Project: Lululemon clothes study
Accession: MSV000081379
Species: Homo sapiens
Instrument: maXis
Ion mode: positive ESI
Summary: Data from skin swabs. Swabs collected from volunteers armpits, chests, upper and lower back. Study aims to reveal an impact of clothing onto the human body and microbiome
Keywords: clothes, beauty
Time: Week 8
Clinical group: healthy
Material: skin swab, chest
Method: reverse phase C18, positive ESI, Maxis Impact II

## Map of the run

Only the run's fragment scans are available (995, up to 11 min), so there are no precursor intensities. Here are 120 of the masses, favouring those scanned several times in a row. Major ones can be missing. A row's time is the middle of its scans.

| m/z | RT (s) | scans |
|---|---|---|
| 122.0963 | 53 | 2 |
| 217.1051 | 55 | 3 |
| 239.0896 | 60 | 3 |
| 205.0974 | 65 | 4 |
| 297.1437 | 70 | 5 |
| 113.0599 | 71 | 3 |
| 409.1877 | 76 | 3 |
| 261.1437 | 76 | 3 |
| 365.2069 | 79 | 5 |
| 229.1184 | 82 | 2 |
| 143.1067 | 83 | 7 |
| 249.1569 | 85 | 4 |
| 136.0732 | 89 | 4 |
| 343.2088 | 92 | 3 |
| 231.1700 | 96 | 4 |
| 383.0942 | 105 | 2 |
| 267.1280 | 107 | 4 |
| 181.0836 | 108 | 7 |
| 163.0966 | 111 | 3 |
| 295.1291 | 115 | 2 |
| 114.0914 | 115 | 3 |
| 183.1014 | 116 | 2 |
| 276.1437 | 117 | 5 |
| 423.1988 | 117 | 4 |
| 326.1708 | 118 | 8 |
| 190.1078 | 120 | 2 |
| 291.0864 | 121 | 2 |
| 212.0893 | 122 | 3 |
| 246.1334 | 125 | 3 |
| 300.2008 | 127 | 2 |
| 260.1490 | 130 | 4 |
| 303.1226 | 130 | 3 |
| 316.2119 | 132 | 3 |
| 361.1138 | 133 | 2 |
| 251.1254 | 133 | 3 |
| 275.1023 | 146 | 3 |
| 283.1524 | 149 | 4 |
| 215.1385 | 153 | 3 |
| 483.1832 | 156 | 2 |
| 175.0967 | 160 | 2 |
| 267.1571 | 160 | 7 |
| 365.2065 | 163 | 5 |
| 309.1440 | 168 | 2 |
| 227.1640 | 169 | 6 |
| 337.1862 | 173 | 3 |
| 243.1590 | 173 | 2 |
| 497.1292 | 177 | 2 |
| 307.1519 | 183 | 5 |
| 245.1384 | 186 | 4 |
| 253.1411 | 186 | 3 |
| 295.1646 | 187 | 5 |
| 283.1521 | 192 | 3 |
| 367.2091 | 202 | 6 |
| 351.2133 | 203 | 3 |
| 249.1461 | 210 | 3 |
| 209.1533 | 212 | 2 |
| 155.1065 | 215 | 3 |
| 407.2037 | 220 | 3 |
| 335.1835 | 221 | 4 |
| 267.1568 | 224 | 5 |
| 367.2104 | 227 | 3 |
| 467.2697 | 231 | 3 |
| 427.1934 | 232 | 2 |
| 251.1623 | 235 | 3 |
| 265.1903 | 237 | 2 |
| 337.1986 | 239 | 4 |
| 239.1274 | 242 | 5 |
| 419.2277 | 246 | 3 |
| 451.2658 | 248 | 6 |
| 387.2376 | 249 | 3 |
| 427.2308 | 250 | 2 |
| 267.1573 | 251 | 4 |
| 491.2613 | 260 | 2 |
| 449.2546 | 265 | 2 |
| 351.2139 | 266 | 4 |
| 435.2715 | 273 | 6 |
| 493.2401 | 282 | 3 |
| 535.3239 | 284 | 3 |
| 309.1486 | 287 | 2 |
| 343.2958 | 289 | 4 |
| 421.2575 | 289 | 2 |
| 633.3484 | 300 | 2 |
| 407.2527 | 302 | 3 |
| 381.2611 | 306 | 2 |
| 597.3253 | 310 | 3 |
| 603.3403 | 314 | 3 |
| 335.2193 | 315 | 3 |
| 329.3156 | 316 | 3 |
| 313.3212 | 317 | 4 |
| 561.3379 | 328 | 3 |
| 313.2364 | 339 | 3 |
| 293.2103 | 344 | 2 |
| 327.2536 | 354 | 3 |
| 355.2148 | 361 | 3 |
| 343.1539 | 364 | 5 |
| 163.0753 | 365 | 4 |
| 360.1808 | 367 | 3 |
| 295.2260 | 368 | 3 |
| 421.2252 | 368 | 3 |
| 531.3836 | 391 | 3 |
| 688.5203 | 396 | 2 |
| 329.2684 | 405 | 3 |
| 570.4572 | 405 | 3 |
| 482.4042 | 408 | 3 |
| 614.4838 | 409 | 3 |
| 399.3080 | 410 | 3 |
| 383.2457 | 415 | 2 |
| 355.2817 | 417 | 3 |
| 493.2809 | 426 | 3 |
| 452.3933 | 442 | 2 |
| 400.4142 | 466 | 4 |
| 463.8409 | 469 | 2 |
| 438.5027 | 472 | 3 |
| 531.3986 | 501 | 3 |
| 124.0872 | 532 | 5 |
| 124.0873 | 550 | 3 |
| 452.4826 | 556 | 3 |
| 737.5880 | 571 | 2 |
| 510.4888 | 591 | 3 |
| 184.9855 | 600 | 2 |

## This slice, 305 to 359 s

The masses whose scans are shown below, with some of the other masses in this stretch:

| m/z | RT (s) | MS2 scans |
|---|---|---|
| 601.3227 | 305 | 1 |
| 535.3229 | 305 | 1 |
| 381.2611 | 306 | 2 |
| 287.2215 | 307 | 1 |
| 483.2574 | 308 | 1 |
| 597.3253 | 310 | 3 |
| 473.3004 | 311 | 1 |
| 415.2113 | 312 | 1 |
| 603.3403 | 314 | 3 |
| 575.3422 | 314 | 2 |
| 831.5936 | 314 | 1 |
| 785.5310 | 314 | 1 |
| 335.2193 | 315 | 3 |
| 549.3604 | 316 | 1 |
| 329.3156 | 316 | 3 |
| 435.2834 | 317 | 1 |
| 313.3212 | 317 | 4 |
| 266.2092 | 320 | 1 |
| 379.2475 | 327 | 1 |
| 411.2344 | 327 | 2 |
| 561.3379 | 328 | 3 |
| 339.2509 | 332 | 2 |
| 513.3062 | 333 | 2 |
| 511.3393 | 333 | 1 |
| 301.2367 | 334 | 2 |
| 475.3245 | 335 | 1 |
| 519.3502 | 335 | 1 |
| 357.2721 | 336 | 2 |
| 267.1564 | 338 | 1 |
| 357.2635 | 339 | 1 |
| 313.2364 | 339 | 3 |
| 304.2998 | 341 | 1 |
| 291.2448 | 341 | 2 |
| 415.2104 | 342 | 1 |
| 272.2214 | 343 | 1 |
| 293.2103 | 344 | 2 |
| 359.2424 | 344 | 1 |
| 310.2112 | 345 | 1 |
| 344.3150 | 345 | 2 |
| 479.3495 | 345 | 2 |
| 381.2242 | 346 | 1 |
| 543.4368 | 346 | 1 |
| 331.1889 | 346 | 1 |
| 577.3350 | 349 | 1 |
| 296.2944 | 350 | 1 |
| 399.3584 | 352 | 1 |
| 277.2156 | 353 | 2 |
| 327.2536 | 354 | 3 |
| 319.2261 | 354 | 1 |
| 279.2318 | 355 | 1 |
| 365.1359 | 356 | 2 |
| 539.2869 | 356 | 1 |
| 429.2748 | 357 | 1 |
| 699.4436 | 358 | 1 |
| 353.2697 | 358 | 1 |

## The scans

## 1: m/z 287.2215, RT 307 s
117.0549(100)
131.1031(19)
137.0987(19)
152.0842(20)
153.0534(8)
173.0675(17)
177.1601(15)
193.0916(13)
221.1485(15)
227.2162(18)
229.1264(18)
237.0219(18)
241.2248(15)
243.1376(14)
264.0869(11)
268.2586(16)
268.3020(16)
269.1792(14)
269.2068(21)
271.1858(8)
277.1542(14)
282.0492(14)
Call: Tentative composition C16H31O4+. Some main peaks are unassigned, so the spectrum may be mixed.

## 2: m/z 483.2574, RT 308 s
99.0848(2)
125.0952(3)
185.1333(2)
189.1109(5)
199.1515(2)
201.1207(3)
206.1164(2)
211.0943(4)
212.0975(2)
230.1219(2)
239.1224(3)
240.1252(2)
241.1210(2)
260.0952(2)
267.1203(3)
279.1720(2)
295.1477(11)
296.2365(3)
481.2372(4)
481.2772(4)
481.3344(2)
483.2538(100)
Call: The ion is C23H40NaO9+. This ion alone may not settle the call.

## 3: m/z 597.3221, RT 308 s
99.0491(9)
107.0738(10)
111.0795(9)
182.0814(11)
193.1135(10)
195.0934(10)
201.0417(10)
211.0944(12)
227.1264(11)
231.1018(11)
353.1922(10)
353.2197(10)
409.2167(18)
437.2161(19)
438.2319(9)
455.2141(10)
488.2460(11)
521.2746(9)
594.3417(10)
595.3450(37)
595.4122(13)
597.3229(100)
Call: The ion is C29H50NaO11+. This ion alone may not settle the call.
Fragment ions: 597.3229 precursor; 437.2161 C21H34NaO8+ (loss of C8H16O3); 409.2167 C20H34NaO7+ (loss of C9H16O4); 353.2197 C16H33O8+; 201.0417 C8H9O6+

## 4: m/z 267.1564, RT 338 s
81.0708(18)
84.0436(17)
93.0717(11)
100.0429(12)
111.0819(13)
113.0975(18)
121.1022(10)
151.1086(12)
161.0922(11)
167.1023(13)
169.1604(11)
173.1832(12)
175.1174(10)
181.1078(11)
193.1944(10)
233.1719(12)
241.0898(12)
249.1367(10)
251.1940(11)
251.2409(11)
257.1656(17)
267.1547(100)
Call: Tentative composition C13H24NaO4+. This ion alone may not settle the call.

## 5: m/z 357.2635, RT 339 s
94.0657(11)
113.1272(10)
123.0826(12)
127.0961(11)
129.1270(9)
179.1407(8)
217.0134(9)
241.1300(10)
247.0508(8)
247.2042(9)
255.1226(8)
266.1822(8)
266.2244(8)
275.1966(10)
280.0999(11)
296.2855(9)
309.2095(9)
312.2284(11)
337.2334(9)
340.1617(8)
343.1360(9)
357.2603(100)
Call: Tentative composition C20H37O5+. This scan alone may not settle the call.

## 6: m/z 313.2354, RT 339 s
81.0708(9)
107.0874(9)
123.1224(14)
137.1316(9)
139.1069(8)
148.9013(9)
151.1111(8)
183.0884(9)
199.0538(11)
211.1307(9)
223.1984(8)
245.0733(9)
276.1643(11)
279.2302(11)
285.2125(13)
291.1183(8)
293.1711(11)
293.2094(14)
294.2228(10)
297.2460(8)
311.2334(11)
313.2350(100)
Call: Tentative composition C18H33O4+. This scan alone may not settle the call.

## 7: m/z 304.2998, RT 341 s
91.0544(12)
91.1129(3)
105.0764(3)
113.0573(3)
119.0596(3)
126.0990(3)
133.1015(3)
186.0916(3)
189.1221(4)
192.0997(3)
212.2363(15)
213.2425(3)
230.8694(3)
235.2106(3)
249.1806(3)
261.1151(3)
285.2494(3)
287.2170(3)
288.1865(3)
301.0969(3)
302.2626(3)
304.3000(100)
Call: The ion is C21H38N+.

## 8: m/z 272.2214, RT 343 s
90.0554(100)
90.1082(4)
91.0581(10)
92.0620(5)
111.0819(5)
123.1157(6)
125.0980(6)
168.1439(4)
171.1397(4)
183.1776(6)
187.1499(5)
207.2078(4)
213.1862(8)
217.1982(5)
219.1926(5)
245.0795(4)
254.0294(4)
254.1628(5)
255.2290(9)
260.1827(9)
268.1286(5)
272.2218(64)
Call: C15H30NO3+; most likely C15H29NO3 as [M+H]+. No structure assigned. Class: Carboxylic acids and derivatives.
Fragment ions: 272.2218 precursor; 213.1862 C13H25O2+ (loss of C2H5NO); 187.1499 C14H19+; 171.1397 C10H19O2+ (loss of C5H11NO); 125.0980 C8H13O+ (loss of C7H17NO2); 123.1157 C9H15+ (loss of C6H15NO3); 111.0819 C7H11O+ (loss of C8H19NO2); 90.0554 C3H8NO2+ (loss of C12H22O)

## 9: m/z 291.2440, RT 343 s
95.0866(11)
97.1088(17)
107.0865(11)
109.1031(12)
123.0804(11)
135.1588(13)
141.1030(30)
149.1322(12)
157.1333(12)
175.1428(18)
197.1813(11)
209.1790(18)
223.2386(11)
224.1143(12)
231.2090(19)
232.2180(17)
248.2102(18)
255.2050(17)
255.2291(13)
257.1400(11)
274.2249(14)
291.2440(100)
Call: The ion is C18H31N2O+. This scan alone may not settle the call.

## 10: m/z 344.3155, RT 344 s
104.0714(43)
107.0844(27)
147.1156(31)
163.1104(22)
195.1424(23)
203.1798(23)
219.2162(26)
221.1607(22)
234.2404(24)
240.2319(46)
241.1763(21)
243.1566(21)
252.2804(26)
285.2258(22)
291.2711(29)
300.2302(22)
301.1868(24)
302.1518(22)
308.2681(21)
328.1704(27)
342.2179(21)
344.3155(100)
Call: Tentative composition C20H42NO3+. Some main peaks are unassigned, so the spectrum may be mixed.

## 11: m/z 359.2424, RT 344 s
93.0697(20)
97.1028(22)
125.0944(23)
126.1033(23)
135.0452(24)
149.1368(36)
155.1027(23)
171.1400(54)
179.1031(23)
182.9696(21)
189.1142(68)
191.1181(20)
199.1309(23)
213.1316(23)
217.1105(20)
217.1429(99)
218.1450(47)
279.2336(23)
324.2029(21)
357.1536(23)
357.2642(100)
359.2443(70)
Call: Mass differences fit H2O + NH3 to 324.2029. By mass alone: 171.1400 C10H19O2+, 97.1028 C7H13+.

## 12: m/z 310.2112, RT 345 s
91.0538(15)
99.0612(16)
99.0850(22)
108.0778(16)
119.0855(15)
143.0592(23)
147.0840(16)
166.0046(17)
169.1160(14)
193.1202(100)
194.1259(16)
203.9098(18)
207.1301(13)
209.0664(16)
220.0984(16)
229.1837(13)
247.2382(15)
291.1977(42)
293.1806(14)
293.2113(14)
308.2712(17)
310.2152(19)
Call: Ranked ion formulas (unconfirmed): C16H28N3O3+ 0.08.

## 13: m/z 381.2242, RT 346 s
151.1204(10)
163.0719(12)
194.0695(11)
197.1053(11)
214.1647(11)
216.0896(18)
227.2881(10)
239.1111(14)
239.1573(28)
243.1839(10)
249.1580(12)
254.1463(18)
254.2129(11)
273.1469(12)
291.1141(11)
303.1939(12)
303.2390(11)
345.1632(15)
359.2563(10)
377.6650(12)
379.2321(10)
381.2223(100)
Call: Tentative composition C19H34NaO6+. This ion alone may not settle the call.

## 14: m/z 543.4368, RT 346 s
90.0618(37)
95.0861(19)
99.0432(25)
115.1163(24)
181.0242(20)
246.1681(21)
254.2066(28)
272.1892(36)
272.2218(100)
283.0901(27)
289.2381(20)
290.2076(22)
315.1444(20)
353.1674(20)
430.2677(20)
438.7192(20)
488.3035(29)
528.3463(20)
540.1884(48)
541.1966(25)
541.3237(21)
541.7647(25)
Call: Elutes with scan 8, and the two masses fit one molecule, C15H29NO3, as [M+H]+ there and [2M+H]+ here. That would make the ion C30H59N2O6+.

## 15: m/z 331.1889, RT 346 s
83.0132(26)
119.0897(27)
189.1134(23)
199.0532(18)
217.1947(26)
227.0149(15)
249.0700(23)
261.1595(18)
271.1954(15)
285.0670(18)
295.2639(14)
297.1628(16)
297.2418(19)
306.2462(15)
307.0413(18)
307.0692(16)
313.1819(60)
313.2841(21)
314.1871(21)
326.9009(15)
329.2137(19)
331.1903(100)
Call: Tentative composition C20H27O4+. This scan alone may not settle the call. Some main peaks are unassigned, so the spectrum may be mixed.

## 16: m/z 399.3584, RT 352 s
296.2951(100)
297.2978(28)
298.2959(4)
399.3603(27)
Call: Likely pendecamaine, CCCCCCCCCCCCCCCC(=O)NCCC[N+](C)(C)CC(=O)[O-] or a close isomer (C23H46N2O3, [M+H]+). Class: Carboxylic acids and derivatives.
Fragment ions: 399.3603 precursor; 296.2951 C19H38NO+ (loss of C4H9NO2)

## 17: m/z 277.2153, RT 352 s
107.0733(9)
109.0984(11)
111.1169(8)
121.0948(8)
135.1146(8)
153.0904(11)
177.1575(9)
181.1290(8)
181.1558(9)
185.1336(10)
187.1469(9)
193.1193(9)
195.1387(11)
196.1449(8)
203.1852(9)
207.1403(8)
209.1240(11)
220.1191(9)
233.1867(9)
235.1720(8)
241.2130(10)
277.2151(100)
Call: Tentative composition C18H29O2+. This scan alone may not settle the call.

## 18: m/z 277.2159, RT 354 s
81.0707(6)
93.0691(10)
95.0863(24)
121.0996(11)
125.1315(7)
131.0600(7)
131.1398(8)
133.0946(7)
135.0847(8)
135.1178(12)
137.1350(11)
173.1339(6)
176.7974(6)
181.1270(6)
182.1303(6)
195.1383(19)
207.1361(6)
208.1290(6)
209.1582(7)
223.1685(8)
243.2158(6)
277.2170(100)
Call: The ion is C18H29O2+.
Fragment ions: 277.2170 precursor; 223.1685 C14H23O2+ (loss of C4H6); 207.1361 C13H19O2+ (loss of C5H10); 195.1383 C12H19O2+ (loss of C6H10); 173.1339 C13H17+ (loss of C5H12O2); 135.1178 C10H15+ (loss of C8H14O2); 125.1315 C9H17+ (loss of C9H12O2); 121.0996 C9H13+ (loss of C9H16O2); 95.0863 C7H11+ (loss of C11H18O2); 93.0691 C7H9+ (loss of C11H20O2); 81.0707 C6H9+ (loss of C12H20O2)

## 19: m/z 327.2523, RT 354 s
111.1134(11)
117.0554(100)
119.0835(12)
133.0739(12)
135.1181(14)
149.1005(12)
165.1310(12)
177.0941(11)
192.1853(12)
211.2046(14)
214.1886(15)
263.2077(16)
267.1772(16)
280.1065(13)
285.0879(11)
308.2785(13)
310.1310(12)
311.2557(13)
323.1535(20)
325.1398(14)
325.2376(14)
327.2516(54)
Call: Tentative composition C19H35O4+. This scan alone may not settle the call.

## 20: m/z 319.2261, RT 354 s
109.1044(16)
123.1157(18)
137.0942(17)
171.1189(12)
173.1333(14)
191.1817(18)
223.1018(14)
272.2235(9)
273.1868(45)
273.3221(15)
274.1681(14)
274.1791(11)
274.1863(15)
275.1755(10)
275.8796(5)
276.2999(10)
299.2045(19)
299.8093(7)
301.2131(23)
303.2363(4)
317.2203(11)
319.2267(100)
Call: Tentative composition C20H31O3+.

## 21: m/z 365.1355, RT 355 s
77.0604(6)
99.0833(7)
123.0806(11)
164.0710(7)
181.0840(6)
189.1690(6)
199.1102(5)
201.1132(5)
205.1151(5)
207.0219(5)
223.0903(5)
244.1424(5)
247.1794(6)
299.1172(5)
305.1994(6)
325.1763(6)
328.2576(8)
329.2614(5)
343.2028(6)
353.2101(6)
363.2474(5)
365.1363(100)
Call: The ion is C20H22NaO5+. This ion alone may not settle the call.

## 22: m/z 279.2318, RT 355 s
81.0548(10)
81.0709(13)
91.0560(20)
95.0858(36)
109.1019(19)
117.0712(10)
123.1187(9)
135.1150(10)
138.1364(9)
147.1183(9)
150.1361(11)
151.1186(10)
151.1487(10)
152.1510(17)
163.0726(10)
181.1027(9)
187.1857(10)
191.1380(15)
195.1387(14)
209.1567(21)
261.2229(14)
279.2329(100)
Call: The ion is C18H31O2+.

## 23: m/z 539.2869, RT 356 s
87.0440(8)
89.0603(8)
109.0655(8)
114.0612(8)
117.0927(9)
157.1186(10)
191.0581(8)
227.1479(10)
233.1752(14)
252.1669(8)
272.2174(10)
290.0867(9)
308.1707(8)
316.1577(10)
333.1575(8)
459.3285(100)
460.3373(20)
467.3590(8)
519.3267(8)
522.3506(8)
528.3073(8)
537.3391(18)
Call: By mass alone: 117.0927 C6H13O2+, 89.0603 C4H9O2+, 87.0440 C4H7O2+.

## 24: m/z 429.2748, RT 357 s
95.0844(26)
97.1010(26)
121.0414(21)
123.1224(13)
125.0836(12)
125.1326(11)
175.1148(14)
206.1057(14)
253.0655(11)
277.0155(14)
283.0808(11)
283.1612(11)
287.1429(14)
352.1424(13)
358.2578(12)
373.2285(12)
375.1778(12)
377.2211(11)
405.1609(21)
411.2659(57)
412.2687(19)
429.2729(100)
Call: Mass differences fit H2O to 411.2659. By mass alone: 125.1326 C9H17+, 97.1010 C7H13+.

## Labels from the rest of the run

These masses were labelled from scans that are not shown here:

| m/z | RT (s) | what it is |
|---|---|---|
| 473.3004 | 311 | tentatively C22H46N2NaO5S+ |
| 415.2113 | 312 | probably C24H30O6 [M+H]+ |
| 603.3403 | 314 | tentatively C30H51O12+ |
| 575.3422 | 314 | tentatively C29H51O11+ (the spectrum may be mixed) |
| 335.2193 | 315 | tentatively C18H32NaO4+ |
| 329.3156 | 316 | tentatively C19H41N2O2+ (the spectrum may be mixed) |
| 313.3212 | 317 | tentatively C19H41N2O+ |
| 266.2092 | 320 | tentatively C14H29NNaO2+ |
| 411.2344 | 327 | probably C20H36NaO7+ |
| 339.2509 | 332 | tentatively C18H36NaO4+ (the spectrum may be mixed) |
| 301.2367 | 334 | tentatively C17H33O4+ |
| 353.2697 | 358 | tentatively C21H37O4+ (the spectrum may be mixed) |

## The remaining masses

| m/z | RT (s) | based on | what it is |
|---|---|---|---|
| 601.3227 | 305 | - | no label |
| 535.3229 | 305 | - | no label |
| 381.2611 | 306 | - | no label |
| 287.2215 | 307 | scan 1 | tentatively C16H31O4+ (the spectrum may be mixed) |
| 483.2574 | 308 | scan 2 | probably C23H40NaO9+ |
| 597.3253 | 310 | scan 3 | probably C29H50NaO11+ |
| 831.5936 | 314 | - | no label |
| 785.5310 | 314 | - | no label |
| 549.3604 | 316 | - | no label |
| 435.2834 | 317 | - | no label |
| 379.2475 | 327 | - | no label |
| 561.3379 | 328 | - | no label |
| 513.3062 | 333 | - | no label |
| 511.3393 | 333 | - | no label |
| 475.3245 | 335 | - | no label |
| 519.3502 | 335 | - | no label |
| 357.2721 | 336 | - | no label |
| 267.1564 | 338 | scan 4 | tentatively C13H24NaO4+ |
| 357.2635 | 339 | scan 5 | tentatively C20H37O5+ |
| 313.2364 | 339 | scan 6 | tentatively C18H33O4+ |
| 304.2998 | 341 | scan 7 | probably C21H38N+ |
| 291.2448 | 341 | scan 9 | probably C18H31N2O+ |
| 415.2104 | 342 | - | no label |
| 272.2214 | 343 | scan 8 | probably C15H29NO3 [M+H]+ |
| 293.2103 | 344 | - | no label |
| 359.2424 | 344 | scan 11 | no label |
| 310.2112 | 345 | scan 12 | no label |
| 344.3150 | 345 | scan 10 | tentatively C20H42NO3+ (the spectrum may be mixed) |
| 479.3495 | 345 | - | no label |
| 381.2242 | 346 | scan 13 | tentatively C19H34NaO6+ |
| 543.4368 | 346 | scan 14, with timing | probably [2M+H]+ of the molecule that gives 272.2214 (C15H29NO3) |
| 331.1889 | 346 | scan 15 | tentatively C20H27O4+ (the spectrum may be mixed) |
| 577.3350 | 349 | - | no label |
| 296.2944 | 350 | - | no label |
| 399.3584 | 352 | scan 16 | likely pendecamaine or an isomer, C23H46N2O3 [M+H]+, usually a lab contaminant |
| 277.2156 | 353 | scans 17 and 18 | tentatively C18H29O2+ |
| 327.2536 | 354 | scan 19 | tentatively C19H35O4+ |
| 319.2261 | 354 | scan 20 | tentatively C20H31O3+ |
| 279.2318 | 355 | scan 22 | probably C18H31O2+ |
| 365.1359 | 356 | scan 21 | probably C20H22NaO5+ |
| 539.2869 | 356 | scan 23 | no label |
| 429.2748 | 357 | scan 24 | no label |
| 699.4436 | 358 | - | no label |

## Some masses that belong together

- At 343 s, 2 masses probably come from one molecule, C15H29NO3: 272.2214 [M+H]+ and 543.4368 [2M+H]+.